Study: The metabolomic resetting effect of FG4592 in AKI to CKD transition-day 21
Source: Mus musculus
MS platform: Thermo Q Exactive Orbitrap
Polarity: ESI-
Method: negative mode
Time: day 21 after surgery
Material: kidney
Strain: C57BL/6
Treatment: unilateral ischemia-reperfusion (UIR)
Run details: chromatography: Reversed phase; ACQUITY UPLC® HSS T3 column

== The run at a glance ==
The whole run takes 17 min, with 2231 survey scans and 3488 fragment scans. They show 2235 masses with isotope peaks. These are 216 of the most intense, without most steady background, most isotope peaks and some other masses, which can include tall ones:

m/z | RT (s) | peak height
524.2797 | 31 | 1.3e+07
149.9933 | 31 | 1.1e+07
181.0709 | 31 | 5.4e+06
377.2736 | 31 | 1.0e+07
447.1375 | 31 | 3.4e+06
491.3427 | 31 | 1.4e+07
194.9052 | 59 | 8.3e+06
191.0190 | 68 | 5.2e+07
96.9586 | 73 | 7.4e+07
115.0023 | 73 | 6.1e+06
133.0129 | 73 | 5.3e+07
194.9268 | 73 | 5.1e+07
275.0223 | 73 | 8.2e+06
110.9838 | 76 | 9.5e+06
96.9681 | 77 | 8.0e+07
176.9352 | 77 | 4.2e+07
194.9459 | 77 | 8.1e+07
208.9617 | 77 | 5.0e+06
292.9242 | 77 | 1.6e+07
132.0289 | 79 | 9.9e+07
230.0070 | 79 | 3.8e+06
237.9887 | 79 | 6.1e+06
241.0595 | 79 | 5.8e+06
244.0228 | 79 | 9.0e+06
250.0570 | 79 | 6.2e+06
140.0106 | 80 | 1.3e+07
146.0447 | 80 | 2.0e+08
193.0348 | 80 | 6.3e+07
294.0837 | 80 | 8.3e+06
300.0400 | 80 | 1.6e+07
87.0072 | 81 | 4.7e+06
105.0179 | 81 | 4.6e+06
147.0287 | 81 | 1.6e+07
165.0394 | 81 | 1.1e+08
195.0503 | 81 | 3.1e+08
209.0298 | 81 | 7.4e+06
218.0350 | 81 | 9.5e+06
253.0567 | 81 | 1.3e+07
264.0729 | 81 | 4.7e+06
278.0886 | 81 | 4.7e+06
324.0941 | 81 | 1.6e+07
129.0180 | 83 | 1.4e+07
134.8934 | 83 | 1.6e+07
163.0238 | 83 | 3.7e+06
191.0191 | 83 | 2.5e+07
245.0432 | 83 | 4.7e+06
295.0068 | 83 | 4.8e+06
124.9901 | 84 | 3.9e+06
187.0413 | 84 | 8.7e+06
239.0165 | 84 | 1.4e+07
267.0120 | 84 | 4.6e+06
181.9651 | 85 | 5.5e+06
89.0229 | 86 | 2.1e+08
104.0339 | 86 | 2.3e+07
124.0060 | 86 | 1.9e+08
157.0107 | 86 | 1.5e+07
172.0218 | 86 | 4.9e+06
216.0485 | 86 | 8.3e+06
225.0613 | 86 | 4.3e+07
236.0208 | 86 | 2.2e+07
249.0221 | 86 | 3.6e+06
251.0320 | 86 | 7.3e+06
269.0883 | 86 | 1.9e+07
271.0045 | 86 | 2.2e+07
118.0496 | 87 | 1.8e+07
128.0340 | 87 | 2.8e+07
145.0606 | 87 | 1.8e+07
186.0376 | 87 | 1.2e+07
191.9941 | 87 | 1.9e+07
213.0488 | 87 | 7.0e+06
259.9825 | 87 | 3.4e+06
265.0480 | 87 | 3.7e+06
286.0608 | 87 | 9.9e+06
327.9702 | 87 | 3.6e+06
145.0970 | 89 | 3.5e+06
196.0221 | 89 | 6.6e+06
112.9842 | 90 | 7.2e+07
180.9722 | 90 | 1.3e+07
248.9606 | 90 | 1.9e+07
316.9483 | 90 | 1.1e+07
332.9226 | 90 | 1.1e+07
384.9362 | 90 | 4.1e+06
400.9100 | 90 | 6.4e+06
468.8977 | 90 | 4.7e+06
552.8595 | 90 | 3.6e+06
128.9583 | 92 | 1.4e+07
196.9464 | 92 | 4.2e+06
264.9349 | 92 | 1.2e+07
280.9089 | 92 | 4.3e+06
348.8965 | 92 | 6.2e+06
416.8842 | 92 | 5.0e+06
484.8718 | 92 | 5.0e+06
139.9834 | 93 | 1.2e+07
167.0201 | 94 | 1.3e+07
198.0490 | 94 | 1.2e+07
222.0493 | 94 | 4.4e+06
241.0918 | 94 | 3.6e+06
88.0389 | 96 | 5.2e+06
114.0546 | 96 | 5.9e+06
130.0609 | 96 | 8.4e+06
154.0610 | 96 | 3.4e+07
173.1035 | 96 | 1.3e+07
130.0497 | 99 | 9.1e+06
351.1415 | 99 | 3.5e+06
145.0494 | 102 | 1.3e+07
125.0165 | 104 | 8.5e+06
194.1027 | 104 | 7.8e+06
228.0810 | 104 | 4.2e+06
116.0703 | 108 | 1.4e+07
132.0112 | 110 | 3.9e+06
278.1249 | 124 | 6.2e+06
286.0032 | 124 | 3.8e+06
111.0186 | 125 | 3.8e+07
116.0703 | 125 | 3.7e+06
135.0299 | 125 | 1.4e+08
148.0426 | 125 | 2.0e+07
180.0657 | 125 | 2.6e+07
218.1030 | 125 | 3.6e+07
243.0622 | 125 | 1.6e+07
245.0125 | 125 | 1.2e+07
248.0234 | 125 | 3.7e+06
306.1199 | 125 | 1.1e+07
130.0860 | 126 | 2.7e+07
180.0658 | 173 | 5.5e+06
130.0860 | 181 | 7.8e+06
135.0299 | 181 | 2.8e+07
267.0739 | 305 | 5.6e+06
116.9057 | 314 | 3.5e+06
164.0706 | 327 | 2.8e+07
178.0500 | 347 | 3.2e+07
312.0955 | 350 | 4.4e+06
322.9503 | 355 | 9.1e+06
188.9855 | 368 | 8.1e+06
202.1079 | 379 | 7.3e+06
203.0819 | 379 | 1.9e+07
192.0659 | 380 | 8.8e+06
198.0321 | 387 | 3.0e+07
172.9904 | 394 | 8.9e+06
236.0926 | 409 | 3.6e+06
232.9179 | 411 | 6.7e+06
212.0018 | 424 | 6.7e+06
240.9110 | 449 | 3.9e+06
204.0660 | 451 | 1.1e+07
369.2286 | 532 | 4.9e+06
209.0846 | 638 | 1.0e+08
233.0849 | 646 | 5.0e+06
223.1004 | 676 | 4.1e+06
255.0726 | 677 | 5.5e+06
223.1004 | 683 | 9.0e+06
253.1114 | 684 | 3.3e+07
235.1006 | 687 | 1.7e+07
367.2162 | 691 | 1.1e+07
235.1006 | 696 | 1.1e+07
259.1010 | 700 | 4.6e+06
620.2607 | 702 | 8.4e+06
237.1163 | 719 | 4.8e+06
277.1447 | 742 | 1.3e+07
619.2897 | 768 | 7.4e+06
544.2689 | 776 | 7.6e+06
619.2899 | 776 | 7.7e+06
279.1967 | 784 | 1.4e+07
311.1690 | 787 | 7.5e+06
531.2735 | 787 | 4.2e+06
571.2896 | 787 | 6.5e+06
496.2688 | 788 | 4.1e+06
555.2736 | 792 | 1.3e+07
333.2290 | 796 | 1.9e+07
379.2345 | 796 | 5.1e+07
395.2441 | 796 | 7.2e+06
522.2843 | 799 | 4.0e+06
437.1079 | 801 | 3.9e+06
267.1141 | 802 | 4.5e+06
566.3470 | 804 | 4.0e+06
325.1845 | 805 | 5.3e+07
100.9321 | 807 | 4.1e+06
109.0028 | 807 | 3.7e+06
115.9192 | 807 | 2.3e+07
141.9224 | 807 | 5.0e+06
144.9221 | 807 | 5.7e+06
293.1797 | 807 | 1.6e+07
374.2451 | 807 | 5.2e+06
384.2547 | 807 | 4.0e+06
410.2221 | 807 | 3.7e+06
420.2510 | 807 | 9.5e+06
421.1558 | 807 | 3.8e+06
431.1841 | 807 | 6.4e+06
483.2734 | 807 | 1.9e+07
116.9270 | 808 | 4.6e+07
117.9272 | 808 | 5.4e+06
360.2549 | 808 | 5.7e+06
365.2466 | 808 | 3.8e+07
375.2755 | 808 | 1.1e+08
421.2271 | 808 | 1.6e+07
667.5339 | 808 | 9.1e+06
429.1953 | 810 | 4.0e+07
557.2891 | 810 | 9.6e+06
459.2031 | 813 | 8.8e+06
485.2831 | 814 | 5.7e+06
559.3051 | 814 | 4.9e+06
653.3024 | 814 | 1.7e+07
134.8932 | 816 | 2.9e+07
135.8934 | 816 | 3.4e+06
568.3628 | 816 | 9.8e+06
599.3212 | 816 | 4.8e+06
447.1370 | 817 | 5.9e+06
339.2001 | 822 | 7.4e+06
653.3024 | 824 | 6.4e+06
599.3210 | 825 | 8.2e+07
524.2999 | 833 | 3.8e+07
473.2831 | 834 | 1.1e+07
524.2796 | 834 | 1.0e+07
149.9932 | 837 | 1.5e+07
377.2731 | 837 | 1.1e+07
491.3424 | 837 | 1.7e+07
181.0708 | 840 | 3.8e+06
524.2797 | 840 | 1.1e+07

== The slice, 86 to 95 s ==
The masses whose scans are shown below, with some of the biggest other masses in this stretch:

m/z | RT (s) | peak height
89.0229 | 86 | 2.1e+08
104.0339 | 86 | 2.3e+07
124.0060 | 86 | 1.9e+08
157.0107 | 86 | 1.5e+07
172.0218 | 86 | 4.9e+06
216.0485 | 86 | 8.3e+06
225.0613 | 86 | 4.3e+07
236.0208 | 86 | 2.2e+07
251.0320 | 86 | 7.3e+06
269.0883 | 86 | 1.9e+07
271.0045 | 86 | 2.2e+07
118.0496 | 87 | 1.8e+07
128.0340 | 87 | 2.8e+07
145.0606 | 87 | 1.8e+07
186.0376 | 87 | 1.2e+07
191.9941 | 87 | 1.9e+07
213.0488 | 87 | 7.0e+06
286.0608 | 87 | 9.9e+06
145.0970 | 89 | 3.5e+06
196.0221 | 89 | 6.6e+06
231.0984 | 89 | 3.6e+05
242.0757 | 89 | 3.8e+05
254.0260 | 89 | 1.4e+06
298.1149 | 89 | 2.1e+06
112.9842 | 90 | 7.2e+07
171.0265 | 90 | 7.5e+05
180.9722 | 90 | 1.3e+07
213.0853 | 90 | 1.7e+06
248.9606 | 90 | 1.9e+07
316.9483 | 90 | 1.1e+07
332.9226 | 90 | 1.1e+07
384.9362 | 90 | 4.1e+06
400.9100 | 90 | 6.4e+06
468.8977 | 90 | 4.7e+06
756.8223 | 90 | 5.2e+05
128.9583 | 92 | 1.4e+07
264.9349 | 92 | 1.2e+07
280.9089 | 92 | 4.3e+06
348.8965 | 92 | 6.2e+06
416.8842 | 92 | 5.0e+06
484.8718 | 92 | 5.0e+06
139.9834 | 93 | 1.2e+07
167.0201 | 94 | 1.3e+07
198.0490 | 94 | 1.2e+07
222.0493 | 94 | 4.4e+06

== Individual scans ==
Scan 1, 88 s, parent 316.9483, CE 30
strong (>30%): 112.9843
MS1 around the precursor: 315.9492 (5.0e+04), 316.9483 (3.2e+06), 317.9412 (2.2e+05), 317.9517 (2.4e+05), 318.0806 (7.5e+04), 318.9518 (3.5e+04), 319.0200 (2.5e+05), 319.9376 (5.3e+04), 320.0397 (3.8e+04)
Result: Likely salt cluster ion: C5H5O10Na4-.

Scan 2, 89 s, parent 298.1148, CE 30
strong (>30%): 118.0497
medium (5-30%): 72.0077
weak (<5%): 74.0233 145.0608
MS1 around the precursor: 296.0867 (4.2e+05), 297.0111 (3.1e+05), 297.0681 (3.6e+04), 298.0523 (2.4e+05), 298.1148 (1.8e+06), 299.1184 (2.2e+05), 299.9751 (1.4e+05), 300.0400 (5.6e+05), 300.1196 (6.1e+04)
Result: C10H20NO9-; most likely C9H19NO7 as [M+HCOO]-. No structure assigned.
Peak assignments:
  118.0497 C4H8NO3- (loss of C6H12O6)
  74.0233 C2H4NO2-
  72.0077 C2H2NO2-
Ranked candidates for C9H19NO7 [M+HCOO]-:
  CC(O)C(N)C(=O)OCC(O)C(O)C(O)CO (in silico), p=0.16
  other, p=0.84

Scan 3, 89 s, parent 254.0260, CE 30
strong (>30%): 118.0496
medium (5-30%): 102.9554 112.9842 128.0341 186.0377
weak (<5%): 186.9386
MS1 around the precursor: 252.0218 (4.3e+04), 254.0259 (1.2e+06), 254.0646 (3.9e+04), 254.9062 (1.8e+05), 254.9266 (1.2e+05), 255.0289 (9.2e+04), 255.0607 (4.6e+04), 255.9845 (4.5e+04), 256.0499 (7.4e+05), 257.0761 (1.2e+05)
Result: Small ions: 118.0496 C4H8NO3-. Candidate ion formulas, none certain: C6H12N3O4S2- 0.21.

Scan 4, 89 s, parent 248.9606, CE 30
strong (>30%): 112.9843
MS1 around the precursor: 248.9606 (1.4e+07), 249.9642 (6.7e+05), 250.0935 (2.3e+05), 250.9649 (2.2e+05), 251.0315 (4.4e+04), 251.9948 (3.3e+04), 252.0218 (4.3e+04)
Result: Likely salt cluster ion: C4O4F6Na-.

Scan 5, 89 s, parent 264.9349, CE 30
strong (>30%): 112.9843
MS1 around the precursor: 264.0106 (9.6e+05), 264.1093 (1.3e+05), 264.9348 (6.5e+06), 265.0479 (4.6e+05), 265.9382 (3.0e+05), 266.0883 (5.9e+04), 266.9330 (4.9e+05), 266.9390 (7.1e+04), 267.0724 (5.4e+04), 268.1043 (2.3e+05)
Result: Likely inorganic or metal-containing ion.

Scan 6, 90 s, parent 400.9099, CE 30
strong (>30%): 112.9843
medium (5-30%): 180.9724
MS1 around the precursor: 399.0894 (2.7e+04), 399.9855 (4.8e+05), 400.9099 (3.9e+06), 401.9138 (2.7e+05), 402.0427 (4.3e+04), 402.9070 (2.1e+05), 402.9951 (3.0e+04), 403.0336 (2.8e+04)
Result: Likely salt cluster ion: C6H6O12Na4K-.

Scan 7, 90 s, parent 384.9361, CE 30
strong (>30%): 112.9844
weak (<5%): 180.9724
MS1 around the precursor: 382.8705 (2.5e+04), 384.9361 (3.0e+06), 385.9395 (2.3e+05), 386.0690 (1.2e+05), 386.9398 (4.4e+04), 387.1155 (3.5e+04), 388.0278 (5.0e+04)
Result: Likely salt cluster ion: C6O6F9Na2-.

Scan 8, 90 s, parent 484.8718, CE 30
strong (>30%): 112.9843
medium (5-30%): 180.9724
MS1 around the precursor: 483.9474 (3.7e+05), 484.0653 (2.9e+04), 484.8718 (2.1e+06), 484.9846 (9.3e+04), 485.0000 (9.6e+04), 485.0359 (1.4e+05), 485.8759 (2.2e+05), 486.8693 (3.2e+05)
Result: Likely inorganic or metal-containing ion.

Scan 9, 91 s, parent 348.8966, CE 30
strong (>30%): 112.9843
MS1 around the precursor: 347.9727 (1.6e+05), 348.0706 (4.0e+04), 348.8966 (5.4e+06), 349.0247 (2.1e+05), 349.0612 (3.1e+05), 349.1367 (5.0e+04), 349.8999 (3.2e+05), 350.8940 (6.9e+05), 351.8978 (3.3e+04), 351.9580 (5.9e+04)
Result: Likely salt cluster ion: C5H3O8F3NaK2-.

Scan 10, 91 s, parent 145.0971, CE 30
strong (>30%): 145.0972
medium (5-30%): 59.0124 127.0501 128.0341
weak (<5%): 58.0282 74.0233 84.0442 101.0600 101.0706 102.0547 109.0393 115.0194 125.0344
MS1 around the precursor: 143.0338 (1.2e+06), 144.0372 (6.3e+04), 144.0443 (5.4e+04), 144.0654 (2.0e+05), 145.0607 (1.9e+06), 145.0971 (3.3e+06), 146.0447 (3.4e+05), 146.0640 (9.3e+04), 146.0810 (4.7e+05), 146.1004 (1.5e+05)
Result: Composition C6H13N2O2-; not identified further. A better scan would help confirm this.

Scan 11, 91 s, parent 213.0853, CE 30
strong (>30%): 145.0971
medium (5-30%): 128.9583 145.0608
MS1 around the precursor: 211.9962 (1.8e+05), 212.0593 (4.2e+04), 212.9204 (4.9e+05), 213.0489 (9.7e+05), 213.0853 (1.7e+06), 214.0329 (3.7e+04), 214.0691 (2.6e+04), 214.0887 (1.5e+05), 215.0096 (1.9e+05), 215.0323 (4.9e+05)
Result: C7H14N2NaO4-; most likely C6H14N2O2 as [M-H+HCOONa]-. No structure assigned. Another ion of the same compound would help confirm this.
Peak assignments:
  145.0971 C6H13N2O2- (loss of CHNaO2)
  145.0608 C5H9N2O3- (loss of C2H5NaO)

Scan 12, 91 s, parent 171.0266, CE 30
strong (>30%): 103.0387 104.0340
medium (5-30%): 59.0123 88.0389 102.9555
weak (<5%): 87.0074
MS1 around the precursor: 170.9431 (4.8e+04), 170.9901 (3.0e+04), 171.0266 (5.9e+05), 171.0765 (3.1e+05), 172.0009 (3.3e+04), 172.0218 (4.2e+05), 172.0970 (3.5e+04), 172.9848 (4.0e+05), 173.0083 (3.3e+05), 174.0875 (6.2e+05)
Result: Small ions: 104.0340 C3H6NO3-, 103.0387 C4H7O3-, 59.0123 C2H3O2-.

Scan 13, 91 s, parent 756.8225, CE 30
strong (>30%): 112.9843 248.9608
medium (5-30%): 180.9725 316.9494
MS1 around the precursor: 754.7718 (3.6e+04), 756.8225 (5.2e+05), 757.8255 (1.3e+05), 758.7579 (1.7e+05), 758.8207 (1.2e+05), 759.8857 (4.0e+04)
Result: Likely salt cluster ion: C11H11O22Na8K2-.

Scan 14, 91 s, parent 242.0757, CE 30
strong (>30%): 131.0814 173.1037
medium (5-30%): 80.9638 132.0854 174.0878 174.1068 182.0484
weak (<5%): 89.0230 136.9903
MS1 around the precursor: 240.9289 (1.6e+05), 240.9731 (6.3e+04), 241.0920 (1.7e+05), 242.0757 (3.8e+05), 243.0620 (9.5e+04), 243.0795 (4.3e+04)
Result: Ion formula probably C7H13N3NaO5-. Another ion of the same compound would help confirm this.
Peak assignments:
  174.0878 C6H12N3O3- (loss of CHNaO2)
  131.0814 C5H11N2O2- (loss of C2H2NNaO3)
  89.0230 C3H5O3- (loss of C4H8N3NaO2)

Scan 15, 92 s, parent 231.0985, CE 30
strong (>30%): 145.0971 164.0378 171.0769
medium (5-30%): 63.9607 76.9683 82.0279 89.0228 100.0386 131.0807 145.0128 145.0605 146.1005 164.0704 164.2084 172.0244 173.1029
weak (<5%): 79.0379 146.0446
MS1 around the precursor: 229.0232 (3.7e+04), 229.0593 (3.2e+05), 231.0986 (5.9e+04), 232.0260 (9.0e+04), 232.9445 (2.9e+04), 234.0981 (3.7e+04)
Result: Mass differences fit C3H9N to 172.0244, C2H4O2 to 171.0769, C3H2O3 to 145.0971. Small ions: 89.0228 C3H5O3-.

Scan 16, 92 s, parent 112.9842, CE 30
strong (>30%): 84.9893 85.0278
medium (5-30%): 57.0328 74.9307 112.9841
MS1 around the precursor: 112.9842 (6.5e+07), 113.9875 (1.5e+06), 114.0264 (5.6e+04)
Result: Ion formula probably C2F3O2-.
Peak assignments:
  112.9841 C2F3O2- (precursor)
  84.9893 CF3O- (loss of CO)
Ranked candidates for C2HF3O2 [M-H]-:
  Trifluoroacetic acid, O=C(O)C(F)(F)F, p=0.26
  other, p=0.74

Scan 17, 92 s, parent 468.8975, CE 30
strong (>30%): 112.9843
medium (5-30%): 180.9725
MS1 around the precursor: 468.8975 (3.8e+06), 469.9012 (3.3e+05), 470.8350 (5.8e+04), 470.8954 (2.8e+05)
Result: Likely salt cluster ion: C7H3O10F6Na3K-.

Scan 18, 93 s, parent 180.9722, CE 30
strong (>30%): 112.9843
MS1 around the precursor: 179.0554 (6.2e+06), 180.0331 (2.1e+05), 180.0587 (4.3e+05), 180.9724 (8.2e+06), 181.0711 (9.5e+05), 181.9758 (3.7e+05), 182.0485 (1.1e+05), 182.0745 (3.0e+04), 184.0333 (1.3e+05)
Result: [M-H+HCOONa]- of C2HF3O2; best candidate, uncertain: Trifluoroacetic acid, O=C(O)C(F)(F)F. Another ion of the same compound would help confirm this.
Peak assignments:
  112.9843 C2F3O2- (loss of CHNaO2)

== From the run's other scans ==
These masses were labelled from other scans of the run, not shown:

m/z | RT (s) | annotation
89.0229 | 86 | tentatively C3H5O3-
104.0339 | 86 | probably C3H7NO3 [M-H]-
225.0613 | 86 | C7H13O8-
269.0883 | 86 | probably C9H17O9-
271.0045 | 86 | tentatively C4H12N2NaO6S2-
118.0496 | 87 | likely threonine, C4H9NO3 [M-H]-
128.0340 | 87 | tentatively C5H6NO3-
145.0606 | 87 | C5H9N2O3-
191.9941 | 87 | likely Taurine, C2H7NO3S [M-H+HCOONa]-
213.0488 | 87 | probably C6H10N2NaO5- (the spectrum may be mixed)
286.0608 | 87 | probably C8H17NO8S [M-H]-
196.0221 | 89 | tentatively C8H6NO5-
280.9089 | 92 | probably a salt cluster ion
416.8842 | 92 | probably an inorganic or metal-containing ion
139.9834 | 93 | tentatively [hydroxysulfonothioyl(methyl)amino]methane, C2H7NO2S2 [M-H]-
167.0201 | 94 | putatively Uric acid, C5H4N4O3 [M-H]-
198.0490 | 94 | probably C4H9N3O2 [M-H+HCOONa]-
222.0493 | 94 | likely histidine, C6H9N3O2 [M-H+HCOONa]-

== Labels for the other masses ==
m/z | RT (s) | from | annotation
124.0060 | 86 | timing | probably [M-H]- of the molecule that gives 191.9941 (likely Taurine)
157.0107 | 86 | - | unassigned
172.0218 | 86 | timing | probably [M-H+HCOONa]- of the molecule that gives 104.0339 (C3H7NO3)
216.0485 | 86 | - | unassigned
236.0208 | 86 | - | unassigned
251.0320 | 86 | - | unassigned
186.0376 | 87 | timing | probably [M-H+HCOONa]- of the molecule that gives 118.0496 (likely threonine)
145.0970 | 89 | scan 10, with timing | probably [M-H]- of the molecule that gives 213.0853 (C6H14N2O2)
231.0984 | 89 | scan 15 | unassigned
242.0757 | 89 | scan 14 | tentatively C7H13N3NaO5-
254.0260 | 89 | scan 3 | unassigned
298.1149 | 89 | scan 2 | probably C9H19NO7 [M+HCOO]-
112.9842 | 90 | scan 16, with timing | probably [M-H]- of the molecule that gives 180.9722 (tentatively Trifluoroacetic acid), usually a lab contaminant
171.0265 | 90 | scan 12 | unassigned
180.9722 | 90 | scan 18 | tentatively Trifluoroacetic acid, C2HF3O2 [M-H+HCOONa]-, usually a lab contaminant
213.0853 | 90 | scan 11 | probably C6H14N2O2 [M-H+HCOONa]-
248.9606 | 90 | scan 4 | probably a salt cluster ion
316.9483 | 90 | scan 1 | probably a salt cluster ion
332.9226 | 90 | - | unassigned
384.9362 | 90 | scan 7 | probably a salt cluster ion
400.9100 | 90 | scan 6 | probably a salt cluster ion
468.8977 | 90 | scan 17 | probably a salt cluster ion
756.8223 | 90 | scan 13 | probably a salt cluster ion
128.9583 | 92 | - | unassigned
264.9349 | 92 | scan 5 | probably an inorganic or metal-containing ion
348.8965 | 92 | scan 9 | probably a salt cluster ion
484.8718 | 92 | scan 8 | probably an inorganic or metal-containing ion

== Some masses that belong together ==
- At 86 s, 2 masses probably come from one molecule, C3H7NO3: 104.0339 [M-H]- and 172.0218 [M-H+HCOONa]-.
- At 87 s, 2 masses probably come from one molecule, likely Taurine (C2H7NO3S): 191.9941 [M-H+HCOONa]- and 124.0060 [M-H]-.
- At 87 s, 2 masses probably come from one molecule, likely threonine (C4H9NO3): 118.0496 [M-H]- and 186.0376 [M-H+HCOONa]-.
- At 90 s, 2 masses probably come from one molecule, tentatively Trifluoroacetic acid (C2HF3O2), usually a lab contaminant: 180.9722 [M-H+HCOONa]- and 112.9842 [M-H]-.
- At 90 s, 2 masses probably come from one molecule, C6H14N2O2: 213.0853 [M-H+HCOONa]- and 145.0970 [M-H]-.